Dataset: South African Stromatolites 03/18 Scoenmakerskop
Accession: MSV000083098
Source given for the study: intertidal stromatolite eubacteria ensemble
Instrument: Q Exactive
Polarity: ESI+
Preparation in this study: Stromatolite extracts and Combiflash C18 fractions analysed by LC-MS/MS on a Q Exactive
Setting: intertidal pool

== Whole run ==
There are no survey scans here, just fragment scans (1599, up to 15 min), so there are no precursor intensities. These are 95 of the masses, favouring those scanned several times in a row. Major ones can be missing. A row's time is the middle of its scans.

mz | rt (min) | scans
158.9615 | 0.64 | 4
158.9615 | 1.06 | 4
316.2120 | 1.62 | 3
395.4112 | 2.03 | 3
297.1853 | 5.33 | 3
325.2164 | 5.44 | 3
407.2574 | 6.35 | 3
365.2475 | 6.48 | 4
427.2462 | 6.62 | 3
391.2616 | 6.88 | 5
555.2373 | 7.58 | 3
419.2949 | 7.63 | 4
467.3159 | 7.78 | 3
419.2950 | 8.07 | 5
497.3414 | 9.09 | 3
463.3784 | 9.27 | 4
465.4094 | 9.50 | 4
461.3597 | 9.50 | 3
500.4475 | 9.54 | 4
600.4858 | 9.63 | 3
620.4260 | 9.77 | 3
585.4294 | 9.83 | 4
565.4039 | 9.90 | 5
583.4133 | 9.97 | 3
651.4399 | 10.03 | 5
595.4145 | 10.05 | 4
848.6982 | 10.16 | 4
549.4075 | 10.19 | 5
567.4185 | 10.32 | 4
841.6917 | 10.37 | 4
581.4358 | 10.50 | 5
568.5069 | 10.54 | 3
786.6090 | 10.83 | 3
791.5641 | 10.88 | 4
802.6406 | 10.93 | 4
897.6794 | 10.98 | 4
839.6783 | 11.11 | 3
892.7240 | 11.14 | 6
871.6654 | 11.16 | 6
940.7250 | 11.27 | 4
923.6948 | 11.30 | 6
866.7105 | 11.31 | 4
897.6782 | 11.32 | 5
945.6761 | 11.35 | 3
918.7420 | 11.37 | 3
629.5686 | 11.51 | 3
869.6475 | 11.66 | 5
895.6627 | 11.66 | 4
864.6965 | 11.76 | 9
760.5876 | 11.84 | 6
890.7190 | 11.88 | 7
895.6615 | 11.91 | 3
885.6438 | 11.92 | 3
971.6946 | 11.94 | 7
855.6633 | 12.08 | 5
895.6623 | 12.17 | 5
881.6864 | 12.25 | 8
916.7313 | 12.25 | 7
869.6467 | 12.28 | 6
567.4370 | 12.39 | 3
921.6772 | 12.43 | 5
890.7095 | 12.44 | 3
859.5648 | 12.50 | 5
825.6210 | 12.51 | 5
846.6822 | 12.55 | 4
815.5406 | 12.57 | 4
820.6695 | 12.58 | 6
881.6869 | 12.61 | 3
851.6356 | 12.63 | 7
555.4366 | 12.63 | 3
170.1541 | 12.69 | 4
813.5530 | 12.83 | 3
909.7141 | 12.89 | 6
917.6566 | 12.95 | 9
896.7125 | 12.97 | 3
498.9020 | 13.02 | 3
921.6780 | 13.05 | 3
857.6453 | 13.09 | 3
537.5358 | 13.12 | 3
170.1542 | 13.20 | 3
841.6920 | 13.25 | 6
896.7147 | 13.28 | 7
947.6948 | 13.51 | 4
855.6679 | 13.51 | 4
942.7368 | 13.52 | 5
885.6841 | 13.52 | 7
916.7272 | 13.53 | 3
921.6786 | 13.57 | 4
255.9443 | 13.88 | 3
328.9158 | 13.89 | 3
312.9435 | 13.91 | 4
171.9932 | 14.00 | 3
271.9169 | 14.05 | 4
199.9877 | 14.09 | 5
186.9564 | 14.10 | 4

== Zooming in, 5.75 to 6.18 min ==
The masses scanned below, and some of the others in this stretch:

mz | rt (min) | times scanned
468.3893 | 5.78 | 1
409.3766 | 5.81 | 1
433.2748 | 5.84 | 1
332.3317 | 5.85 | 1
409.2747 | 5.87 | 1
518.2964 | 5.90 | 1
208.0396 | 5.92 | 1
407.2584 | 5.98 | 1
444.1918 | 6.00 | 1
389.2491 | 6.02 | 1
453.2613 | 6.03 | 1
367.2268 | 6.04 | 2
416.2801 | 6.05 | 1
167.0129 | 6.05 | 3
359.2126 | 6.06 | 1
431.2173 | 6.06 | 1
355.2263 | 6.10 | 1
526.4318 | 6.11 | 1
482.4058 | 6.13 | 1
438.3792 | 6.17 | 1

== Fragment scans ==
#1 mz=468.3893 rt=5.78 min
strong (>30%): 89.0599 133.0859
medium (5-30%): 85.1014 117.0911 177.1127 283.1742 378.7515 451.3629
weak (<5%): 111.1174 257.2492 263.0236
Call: C24H54NO7+; most likely C24H50O7 as [M+NH4]+. No structure assigned. Estimated probability 0.81.
Possible structures for C24H50O7 [M+NH4]+ (probability):
- Hexaethylene glycol monododecyl ether, CCCCCCCCCCCCOCCOCCOCCOCCOCCOCCO: 0.38
- CCCCCCCCCCC(C)OCCOCCOCCOCCOCCOCCO (in silico): 0.05
- none of these: 0.57

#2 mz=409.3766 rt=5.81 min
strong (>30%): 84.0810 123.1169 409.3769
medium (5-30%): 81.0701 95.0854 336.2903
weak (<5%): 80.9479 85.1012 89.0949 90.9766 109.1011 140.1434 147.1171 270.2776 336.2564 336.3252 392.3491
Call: Low-mass fragments fit 123.1169 C9H15+, 95.0854 C7H11+, 84.0810 C5H10N+, 81.0701 C6H9+. Possible markers: 84.0810 (lysine or pipecolate immonium).

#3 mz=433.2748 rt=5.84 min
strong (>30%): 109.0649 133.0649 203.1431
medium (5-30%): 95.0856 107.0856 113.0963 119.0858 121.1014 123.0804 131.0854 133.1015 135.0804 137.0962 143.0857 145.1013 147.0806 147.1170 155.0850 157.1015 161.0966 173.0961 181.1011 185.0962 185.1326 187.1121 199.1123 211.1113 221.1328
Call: C29H37O3+; most likely C29H36O3 as [M+H]+. No structure assigned. Estimated probability 0.78.

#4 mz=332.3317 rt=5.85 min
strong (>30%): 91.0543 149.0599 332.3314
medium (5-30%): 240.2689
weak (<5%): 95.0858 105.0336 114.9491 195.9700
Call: The ion is C23H42N+. Estimated probability 1.00.

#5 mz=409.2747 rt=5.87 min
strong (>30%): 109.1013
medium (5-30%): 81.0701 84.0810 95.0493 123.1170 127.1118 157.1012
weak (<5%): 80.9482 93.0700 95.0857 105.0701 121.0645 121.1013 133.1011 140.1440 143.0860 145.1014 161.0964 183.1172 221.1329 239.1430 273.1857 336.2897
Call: Low-mass fragments fit 127.1118 C8H15O+, 123.1170 C9H15+, 109.1013 C8H13+, 95.0493 C6H7O+, 84.0810 C5H10N+. Possible markers: 84.0810 (lysine or pipecolate immonium).

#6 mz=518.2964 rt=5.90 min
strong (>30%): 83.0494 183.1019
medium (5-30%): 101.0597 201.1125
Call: Fragments: 201.1125 C10H17O4+, 183.1019 C10H15O3+, 101.0597 C5H9O2+, 83.0494 C5H7O+. Tentative composition C25H44NO10+. Estimated probability 0.66.

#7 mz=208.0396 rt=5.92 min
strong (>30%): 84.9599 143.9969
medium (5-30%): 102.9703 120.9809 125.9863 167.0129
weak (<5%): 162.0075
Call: Reads as calcium adduct ion (CaC7H10N3O2+). Estimated probability 0.80.

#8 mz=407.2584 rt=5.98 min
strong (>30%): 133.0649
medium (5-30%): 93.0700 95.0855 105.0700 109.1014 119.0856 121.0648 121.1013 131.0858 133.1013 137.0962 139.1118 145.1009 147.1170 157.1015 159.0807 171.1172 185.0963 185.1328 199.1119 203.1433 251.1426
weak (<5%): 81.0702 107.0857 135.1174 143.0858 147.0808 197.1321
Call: Tentative composition C27H35O3+. Estimated probability 0.75.

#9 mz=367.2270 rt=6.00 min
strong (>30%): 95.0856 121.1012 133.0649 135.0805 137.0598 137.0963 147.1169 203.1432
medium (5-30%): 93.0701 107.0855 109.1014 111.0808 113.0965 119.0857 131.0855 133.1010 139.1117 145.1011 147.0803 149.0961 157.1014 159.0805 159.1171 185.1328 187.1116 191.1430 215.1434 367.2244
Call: The ion is C24H31O3+. Estimated probability 0.98.

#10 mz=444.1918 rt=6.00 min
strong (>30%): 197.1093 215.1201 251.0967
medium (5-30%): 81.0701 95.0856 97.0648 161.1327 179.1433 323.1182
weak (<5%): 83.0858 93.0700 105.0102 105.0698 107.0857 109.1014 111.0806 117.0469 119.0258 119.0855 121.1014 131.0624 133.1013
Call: Low-mass fragments fit 161.1327 C12H17+, 97.0648 C6H9O+, 95.0856 C7H11+, 81.0701 C6H9+.

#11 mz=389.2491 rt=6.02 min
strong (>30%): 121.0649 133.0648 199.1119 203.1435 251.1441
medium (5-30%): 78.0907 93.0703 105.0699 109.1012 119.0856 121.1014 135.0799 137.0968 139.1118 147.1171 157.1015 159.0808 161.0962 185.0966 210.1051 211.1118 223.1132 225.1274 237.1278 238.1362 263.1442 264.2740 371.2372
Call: Tentative composition C27H33O2+. Another ion of the same compound would help confirm this. Estimated probability 0.55.

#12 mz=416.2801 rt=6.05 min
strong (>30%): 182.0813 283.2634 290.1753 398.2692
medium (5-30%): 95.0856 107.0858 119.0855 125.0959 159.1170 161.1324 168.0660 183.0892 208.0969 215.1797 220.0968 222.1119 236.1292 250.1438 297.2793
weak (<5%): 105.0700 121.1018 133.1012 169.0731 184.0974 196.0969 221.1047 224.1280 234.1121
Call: Piericidin-A1-CD, CC=C(C)C(O)C(C)C=C(C)C=CCC(C)=CCc1[nH]c(OC)c(OC)c(=O)c1C or a close isomer (C25H37NO4, [M+H]+). Estimated probability 0.93.
Possible structures for C25H37NO4 [M+H]+ (probability):
- Piericidin-A1-CD, CC=C(C)C(O)C(C)C=C(C)C=CCC(C)=CCc1[nH]c(OC)c(OC)c(=O)c1C: 0.43
- COc1[nH]c(CC=C(C)CC=CC(C)=CC(C)C=CC(C)OC)c(C)c(=O)c1OC: 0.14
- CC=C(C)C(O)C(C)C=CC(C)=CCC(C)=CCc1[nH]c(OC)c(OC)c(=O)c1C: 0.10
- COc1[nH]c(CC=C(C)CC=CC(C)=CC(C)C=C(C)C(C)O)c(C)c(=O)c1OC: 0.09
- CC=CC(OC)C(C)C=C(C)C=CCC(C)=CCc1[nH]c(OC)c(OC)c(=O)c1C: 0.08
- none of these: 0.16

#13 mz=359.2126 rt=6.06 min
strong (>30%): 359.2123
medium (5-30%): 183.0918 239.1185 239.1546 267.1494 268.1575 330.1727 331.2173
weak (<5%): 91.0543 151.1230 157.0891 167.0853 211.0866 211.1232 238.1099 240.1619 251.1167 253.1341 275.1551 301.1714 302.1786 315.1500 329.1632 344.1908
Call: C24H27N2O+; most likely C24H26N2O as [M+H]+. No structure assigned. Estimated probability 0.91.

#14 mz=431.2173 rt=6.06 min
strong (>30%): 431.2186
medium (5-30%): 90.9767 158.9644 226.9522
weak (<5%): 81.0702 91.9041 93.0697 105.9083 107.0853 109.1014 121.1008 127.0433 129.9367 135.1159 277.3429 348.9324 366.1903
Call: Low-mass fragments fit 109.1014 C8H13+, 107.0853 C8H11+, 93.0697 C7H9+, 81.0702 C6H9+.

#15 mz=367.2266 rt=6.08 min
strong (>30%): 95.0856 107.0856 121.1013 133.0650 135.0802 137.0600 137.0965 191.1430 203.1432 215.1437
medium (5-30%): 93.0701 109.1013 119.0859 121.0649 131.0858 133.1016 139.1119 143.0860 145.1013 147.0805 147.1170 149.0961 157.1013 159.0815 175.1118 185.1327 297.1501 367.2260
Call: The ion is C24H31O3+. Estimated probability 0.98.

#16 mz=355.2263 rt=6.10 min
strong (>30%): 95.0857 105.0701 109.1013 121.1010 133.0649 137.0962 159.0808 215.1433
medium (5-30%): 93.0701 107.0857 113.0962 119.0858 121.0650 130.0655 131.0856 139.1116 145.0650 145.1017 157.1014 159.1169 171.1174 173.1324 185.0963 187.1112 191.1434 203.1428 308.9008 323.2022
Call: Fragment formulas: 137.0962 C9H13O+, 133.0649 C9H9O+. Tentative composition C23H31O3+. Estimated probability 0.70.

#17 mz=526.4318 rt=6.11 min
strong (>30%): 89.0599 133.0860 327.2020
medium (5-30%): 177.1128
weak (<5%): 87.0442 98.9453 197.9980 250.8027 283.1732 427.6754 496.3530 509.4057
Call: C27H60NO8+; most likely C27H56O8 as [M+NH4]+. No structure assigned. Estimated probability 0.98.
Possible structures for C27H56O8 [M+NH4]+ (probability):
- CCCCCCCCCCCCCOCCOCCOCCOCCOCCOCCOCCO: 0.19
- CCCCCCCCCCCC(C)OCCOCCOCCOCCOCCOCCOCCO (in silico): 0.10
- none of these: 0.71

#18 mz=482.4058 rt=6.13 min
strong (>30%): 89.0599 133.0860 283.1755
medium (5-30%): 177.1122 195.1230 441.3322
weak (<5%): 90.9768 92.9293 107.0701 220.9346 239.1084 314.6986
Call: C25H56NO7+; most likely C25H52O7 as [M+NH4]+. No structure assigned. Estimated probability 0.92.
Possible structures for C25H52O7 [M+NH4]+ (probability):
- CCCCCCCCCCCCCOCCOCCOCCOCCOCCOCCO: 0.28
- CCCCCCCCCCCC(C)OCCOCCOCCOCCOCCOCCO (in silico): 0.06
- none of these: 0.66

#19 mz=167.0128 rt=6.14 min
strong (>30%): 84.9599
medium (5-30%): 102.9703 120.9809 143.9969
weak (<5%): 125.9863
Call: Reads as inorganic or metal-containing ion. Estimated probability 0.80.

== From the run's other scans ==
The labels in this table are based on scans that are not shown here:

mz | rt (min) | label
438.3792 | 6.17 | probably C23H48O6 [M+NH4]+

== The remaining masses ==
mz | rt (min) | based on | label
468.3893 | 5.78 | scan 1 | probably C24H50O7 [M+NH4]+
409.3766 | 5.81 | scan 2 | no label
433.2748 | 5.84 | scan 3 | probably C29H36O3 [M+H]+
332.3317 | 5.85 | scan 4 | C23H42N+
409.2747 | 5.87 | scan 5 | no label
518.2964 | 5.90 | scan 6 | tentatively C25H44NO10+
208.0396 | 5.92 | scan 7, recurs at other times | probably a calcium adduct ion (perhaps background, or a peak's tail)
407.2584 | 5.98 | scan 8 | tentatively C27H35O3+
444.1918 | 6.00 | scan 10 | no label
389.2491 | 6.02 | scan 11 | tentatively C27H33O2+
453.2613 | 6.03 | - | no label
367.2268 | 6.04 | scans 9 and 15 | C24H31O3+
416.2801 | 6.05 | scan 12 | Piericidin-A1-CD or an isomer, C25H37NO4 [M+H]+
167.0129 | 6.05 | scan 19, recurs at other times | probably an inorganic or metal-containing ion (perhaps background, or a peak's tail)
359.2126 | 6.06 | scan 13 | probably C24H26N2O [M+H]+
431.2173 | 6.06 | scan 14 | no label
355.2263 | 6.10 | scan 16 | tentatively C23H31O3+
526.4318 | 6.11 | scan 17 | probably C27H56O8 [M+NH4]+
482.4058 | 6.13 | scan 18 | probably C25H52O7 [M+NH4]+